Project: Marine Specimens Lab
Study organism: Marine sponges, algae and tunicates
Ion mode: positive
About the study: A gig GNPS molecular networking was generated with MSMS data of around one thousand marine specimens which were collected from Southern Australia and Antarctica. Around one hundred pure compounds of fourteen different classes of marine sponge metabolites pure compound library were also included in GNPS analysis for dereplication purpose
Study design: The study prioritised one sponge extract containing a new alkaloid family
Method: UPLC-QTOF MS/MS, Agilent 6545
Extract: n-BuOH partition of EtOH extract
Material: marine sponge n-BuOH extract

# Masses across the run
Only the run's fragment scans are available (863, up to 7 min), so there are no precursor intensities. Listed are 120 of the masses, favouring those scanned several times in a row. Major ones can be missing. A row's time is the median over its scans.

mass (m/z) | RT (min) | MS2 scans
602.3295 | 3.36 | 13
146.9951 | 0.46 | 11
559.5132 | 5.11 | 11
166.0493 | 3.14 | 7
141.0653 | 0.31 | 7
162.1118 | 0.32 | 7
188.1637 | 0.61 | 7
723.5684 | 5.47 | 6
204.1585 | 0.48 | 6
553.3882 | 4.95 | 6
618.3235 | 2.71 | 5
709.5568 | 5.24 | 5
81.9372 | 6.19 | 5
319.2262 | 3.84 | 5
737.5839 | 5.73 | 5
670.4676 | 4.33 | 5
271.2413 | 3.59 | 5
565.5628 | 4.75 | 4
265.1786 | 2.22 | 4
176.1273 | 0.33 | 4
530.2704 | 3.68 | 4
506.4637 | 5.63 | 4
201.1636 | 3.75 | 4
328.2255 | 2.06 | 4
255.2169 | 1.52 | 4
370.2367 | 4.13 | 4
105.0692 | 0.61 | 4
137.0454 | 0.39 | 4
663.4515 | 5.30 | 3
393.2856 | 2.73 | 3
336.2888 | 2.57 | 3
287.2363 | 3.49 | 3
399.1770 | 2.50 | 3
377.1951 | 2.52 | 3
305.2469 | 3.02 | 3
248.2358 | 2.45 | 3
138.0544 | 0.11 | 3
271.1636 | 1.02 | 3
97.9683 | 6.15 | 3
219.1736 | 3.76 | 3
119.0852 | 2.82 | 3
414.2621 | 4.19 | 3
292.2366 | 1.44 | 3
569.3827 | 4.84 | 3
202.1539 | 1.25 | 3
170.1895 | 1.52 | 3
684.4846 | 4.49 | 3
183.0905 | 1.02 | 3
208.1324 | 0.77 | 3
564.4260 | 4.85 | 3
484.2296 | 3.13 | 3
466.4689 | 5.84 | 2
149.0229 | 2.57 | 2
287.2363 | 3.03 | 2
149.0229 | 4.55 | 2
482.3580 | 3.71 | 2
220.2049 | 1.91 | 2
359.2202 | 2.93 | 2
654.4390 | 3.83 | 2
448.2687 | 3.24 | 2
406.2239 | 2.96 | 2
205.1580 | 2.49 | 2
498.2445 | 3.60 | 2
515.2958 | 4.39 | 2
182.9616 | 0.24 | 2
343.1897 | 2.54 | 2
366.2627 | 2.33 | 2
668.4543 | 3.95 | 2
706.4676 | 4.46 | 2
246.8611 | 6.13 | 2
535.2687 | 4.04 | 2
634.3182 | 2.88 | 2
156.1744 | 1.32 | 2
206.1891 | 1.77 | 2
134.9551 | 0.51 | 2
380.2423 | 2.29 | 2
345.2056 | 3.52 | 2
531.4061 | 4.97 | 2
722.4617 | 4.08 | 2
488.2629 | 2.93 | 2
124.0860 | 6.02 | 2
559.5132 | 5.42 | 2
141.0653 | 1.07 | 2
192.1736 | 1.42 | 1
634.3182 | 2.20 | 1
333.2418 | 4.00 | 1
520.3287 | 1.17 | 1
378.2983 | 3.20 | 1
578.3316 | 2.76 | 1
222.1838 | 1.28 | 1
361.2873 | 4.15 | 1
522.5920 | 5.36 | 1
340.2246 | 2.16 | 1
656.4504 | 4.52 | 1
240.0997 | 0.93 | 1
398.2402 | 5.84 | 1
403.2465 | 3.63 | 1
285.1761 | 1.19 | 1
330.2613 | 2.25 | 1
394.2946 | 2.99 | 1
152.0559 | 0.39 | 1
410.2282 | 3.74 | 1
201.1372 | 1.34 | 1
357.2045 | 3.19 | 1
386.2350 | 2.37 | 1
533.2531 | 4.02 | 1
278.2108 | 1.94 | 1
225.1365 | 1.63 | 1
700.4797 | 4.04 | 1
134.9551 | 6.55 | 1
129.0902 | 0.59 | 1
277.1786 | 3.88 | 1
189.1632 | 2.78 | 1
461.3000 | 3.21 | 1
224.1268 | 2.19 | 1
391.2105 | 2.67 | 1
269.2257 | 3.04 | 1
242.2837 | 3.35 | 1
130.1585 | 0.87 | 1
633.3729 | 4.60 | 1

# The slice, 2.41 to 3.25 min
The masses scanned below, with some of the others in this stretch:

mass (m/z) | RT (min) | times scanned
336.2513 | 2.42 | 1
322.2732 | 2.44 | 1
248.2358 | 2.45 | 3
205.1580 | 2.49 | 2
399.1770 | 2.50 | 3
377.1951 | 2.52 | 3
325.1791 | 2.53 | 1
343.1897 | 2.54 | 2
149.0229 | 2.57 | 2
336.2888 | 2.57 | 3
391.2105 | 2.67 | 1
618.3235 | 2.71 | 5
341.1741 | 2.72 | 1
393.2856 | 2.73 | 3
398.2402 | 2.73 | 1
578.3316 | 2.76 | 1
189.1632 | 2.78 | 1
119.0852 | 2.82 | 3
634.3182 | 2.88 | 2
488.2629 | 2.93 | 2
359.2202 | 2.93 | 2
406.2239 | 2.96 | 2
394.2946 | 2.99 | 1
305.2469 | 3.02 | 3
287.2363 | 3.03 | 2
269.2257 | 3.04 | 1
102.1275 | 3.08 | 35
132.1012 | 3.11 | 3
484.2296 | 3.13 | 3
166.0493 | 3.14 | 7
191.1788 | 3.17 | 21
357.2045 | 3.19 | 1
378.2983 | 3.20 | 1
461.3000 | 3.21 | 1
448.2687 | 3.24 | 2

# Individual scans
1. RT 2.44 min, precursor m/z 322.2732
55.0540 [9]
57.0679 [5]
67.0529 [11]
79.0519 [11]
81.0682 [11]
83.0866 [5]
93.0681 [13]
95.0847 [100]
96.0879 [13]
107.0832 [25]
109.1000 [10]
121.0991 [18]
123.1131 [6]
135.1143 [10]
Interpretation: Ion formula C20H36NO2+; adduct and structure open. (p = 1.00).
Peaks:
- 55.0540 C4H7+
- 67.0529 C5H7+
- 83.0866 C6H11+
- 95.0847 C7H11+
- 109.1000 C8H13+

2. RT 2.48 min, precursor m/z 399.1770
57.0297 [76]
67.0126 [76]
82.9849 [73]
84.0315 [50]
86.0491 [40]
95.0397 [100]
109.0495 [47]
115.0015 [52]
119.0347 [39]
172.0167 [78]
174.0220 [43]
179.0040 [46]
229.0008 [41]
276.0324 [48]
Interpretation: Low-mass fragments fit 115.0015 C4H3O4+. Formula: undetermined. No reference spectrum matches.

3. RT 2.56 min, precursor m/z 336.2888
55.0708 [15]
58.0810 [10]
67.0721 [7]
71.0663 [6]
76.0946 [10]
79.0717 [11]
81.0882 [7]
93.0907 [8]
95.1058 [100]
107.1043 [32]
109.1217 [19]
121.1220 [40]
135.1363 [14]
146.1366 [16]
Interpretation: Best ion formula, uncertain: C21H38NO2+. Much of the strong signal is not assigned to this ion.

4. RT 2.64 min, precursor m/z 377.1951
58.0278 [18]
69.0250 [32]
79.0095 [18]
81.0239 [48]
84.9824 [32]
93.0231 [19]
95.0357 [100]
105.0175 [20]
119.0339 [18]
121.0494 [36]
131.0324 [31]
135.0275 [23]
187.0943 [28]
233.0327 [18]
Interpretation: Low-mass fragments fit 105.0175 C3H5O4+, 58.0278 C2H4NO+. Formula: undetermined. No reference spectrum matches.

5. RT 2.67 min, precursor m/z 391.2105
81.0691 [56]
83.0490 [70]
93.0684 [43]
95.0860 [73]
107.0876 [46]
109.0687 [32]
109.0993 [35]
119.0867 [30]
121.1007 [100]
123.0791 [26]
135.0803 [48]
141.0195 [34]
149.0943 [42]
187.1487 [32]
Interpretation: Best ion formula, uncertain: C22H31O6+. (p = 0.80).
Peaks:
- 81.0691 C6H9+
- 83.0490 C5H7O+
- 93.0684 C7H9+
- 95.0860 C7H11+
- 119.0867 C9H11+
- 121.1007 C9H13+
- 123.0791 C8H11O+
- 135.0803 C9H11O+
- 141.0195 C6H5O4+
- 187.1487 C14H19+

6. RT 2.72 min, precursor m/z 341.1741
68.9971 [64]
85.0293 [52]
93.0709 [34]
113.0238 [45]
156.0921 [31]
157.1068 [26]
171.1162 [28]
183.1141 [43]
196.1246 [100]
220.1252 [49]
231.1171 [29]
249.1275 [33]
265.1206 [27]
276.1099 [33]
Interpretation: Best ion formula, uncertain: C21H25O4+. (p = 0.77).
Peaks:
- 68.9971 C3HO2+
- 85.0293 C4H5O2+
- 93.0709 C7H9+
- 113.0238 C5H5O3+
- 171.1162 C13H15+
- 231.1171 C18H15+
- 249.1275 C18H17O+
- 265.1206 C18H17O2+

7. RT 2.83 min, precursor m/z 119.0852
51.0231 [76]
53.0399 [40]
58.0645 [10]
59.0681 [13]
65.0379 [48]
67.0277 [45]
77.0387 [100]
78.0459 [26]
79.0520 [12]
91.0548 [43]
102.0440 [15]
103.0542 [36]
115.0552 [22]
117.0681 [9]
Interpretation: Ion formula C9H11+; adduct and structure open. (p = 0.99).
Peaks:
- 51.0231 C4H3+
- 53.0399 C4H5+
- 65.0379 C5H5+
- 77.0387 C6H5+
- 91.0548 C7H7+
- 103.0542 C8H7+

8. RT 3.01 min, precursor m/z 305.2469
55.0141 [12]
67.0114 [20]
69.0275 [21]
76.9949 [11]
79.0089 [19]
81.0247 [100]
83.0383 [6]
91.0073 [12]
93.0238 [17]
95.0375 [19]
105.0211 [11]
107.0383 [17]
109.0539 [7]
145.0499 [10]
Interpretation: Best ion formula, uncertain: C18H34NaO2+. This ion alone may not settle the call. Much of the strong signal is not assigned to this ion.

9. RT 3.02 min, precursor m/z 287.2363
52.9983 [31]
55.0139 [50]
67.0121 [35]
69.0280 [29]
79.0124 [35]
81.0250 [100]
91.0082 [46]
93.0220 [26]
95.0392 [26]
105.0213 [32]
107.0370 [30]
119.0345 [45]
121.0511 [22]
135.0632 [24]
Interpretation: Best ion formula, uncertain: C18H32NaO+. This ion alone may not settle the call. Much of the strong signal is not assigned to this ion.

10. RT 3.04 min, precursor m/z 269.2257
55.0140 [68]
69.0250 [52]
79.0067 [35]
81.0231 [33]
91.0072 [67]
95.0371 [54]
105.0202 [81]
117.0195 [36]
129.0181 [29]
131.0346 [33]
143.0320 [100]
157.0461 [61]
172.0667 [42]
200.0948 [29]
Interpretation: Formula: undetermined. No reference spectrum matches.

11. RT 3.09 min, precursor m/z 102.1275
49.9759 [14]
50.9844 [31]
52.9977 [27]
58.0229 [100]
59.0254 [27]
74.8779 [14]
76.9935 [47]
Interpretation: Best ion formula, uncertain: C6H16N+. Much of the strong signal is not assigned to this ion.

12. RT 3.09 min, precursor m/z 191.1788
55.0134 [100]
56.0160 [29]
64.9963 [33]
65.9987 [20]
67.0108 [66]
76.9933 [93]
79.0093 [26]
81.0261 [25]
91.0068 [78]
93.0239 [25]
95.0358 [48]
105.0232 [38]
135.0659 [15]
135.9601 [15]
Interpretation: Ion formula C14H23+; adduct and structure open. A better scan would help confirm this. Much of the strong signal is not assigned to this ion.

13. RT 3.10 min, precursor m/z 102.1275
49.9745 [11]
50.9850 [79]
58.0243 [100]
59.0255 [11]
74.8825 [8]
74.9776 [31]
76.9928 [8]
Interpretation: Best ion formula, uncertain: C6H16N+. Much of the strong signal is not assigned to this ion.

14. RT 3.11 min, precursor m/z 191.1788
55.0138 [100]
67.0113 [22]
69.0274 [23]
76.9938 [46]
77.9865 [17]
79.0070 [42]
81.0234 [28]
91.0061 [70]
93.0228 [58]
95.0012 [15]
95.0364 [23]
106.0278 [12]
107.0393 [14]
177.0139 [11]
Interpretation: Ion formula C14H23+; adduct and structure open. A better scan would help confirm this. Much of the strong signal is not assigned to this ion.

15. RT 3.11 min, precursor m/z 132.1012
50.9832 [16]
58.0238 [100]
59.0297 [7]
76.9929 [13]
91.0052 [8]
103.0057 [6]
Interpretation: Best ion formula, uncertain: C6H14NO2+. Much of the strong signal is not assigned to this ion.

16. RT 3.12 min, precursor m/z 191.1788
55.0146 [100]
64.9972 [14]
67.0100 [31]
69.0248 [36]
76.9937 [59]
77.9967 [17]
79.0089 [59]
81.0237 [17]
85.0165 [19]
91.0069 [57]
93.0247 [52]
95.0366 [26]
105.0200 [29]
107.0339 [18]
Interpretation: Ion formula C14H23+; adduct and structure open. A better scan would help confirm this. Much of the strong signal is not assigned to this ion.

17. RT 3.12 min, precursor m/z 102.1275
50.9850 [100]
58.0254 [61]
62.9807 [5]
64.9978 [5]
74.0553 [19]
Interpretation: Best ion formula, uncertain: C6H16N+. Much of the strong signal is not assigned to this ion.

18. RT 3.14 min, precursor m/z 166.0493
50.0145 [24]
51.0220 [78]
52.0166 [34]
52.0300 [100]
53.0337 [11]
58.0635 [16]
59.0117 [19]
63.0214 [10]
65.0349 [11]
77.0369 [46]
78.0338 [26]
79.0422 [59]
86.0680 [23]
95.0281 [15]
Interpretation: Best ion formula, uncertain: C8H8NO3+. (p = 0.69).
Peaks:
- 51.0220 C4H3+
- 59.0117 C2H3O2+
- 63.0214 C5H3+
- 78.0338 C5H4N+

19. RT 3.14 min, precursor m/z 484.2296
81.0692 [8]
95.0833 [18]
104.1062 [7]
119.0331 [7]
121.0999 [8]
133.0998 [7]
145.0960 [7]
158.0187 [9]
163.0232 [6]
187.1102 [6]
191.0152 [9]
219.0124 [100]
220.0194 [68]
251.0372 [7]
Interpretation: Low-mass fragments fit 145.0960 C6H13N2O2+, 104.1062 C5H14NO+. Ranked ion formulas (unconfirmed): C25H35NNaO7+, score 0.14. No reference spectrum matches.

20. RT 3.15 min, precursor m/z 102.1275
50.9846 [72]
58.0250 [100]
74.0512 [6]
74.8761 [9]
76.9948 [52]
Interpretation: Best ion formula, uncertain: C6H16N+. Much of the strong signal is not assigned to this ion.

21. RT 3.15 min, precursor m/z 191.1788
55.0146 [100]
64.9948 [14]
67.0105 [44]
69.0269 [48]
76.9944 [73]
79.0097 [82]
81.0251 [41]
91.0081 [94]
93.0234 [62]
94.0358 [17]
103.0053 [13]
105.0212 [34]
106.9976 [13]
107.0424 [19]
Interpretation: Ion formula C14H23+; adduct and structure open. A better scan would help confirm this. Much of the strong signal is not assigned to this ion.

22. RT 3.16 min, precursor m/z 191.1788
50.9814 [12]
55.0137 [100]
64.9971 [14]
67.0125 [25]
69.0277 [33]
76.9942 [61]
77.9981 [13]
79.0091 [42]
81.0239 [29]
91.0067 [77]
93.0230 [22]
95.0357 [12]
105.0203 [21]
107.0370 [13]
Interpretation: Ion formula C14H23+; adduct and structure open. A better scan would help confirm this. Much of the strong signal is not assigned to this ion.

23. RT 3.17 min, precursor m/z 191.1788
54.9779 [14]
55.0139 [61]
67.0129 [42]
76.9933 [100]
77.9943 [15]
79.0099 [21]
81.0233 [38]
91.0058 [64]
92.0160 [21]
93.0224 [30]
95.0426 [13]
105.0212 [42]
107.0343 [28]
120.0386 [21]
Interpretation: Ion formula C14H23+; adduct and structure open. A better scan would help confirm this. Much of the strong signal is not assigned to this ion.

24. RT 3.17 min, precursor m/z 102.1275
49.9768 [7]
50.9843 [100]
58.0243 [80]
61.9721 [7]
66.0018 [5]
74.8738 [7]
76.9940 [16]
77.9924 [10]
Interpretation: Best ion formula, uncertain: C6H16N+. Much of the strong signal is not assigned to this ion.

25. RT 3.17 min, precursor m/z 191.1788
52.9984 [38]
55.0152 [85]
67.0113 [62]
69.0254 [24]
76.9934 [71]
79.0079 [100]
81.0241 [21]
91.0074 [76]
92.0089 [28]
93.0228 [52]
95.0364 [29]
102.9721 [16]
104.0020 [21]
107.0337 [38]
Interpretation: Ion formula C14H23+; adduct and structure open. A better scan would help confirm this. Much of the strong signal is not assigned to this ion.

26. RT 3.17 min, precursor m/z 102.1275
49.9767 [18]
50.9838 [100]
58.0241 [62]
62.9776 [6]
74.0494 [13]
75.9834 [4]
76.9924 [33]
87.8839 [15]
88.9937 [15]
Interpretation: Best ion formula, uncertain: C6H16N+. Much of the strong signal is not assigned to this ion.

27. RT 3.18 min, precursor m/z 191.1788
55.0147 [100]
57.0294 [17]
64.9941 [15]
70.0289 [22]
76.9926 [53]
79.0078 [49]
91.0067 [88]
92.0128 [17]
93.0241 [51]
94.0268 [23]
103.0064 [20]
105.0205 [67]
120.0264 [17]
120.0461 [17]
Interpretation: Ion formula C14H23+; adduct and structure open. A better scan would help confirm this. Much of the strong signal is not assigned to this ion.

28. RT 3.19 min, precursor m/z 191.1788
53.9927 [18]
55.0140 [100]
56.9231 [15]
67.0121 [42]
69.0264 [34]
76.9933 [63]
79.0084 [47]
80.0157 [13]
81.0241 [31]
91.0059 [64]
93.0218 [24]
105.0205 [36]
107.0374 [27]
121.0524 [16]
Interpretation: Ion formula C14H23+; adduct and structure open. A better scan would help confirm this. Much of the strong signal is not assigned to this ion.

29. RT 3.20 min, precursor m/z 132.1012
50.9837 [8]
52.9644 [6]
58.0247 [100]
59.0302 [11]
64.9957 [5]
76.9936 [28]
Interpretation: Best ion formula, uncertain: C6H14NO2+. Much of the strong signal is not assigned to this ion.

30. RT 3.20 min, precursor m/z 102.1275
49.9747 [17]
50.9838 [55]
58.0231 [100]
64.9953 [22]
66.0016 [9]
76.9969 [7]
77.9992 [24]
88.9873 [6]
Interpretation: Best ion formula, uncertain: C6H16N+. Much of the strong signal is not assigned to this ion.

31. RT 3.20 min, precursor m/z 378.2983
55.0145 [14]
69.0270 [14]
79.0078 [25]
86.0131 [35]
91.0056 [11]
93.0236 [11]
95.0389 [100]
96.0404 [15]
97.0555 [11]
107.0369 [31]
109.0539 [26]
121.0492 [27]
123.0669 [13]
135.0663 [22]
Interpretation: Ion formula C23H40NO3+; adduct and structure open. A better scan would help confirm this. Much of the strong signal is not assigned to this ion.

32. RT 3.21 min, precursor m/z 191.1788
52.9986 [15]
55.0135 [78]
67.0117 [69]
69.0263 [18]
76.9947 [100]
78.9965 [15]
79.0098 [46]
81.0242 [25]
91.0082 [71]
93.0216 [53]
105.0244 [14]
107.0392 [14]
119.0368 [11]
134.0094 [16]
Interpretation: Ion formula C14H23+; adduct and structure open. A better scan would help confirm this. Much of the strong signal is not assigned to this ion.

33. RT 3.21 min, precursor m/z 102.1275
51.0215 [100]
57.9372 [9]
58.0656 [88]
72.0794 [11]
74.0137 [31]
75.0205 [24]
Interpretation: Ion C6H16N+, likely [M+H]+ of C6H15N; structure open.

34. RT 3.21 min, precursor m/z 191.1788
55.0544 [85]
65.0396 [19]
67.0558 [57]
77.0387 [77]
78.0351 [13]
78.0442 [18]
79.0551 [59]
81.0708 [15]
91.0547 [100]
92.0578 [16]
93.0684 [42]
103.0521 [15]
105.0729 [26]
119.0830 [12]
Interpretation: Ion formula C14H23+; adduct and structure open. (p = 0.99).
Peaks:
- 55.0544 C4H7+
- 65.0396 C5H5+
- 77.0387 C6H5+
- 79.0551 C6H7+
- 81.0708 C6H9+
- 91.0547 C7H7+
- 93.0684 C7H9+

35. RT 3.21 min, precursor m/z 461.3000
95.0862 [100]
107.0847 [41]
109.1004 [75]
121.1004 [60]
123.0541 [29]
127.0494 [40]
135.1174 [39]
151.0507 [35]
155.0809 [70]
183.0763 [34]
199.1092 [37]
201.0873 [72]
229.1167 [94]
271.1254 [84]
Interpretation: Low-mass fragments fit 135.1174 C10H15+, 95.0862 C7H11+. Formula: undetermined. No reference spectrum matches.

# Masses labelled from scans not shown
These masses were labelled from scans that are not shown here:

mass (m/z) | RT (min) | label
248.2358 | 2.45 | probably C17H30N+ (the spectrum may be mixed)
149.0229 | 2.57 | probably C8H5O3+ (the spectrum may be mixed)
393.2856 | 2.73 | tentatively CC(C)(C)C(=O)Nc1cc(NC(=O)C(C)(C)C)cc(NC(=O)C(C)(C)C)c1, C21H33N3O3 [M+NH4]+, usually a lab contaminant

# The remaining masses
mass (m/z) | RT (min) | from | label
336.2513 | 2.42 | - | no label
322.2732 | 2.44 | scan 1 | C20H36NO2+
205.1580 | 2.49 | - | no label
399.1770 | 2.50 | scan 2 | no label
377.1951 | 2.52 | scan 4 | no label
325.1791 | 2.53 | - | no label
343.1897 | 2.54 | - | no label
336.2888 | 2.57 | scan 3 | tentatively C21H38NO2+ (the spectrum may be mixed)
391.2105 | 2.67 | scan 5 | tentatively C22H31O6+
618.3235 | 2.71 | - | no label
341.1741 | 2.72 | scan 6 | tentatively C21H25O4+
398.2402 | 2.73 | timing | probably [M+Na]+ of the molecule that gives 393.2856 (C21H33N3O3), usually a lab contaminant
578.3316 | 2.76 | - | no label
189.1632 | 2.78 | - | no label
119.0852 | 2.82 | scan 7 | C9H11+
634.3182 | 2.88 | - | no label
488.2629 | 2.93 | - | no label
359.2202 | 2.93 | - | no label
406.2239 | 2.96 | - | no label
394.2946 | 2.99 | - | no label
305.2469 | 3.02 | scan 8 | tentatively C18H34NaO2+ (the spectrum may be mixed)
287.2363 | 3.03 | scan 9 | tentatively C18H32NaO+ (the spectrum may be mixed)
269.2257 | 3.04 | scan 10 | no label
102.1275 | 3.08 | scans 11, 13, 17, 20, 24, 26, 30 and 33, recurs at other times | probably C6H15N [M+H]+ (perhaps background, or a peak's tail)
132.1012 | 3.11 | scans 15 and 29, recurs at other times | tentatively C6H14NO2+ (the spectrum may be mixed) (perhaps background, or a peak's tail)
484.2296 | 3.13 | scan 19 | no label
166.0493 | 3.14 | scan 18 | tentatively C8H8NO3+
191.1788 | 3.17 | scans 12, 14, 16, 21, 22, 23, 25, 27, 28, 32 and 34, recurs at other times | probably C14H23+ (the spectrum may be mixed) (perhaps background, or a peak's tail)
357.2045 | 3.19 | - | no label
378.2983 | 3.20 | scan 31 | probably C23H40NO3+ (the spectrum may be mixed)
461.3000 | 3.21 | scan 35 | no label
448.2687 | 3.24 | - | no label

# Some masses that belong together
- At 2.73 min, 2 masses probably come from one molecule, tentatively CC(C)(C)C(=O)Nc1cc(NC(=O)C(C)(C)C)cc(NC(=O)C(C)(C)C)c1 (C21H33N3O3), usually a lab contaminant: 393.2856 [M+NH4]+ and 398.2402 [M+Na]+.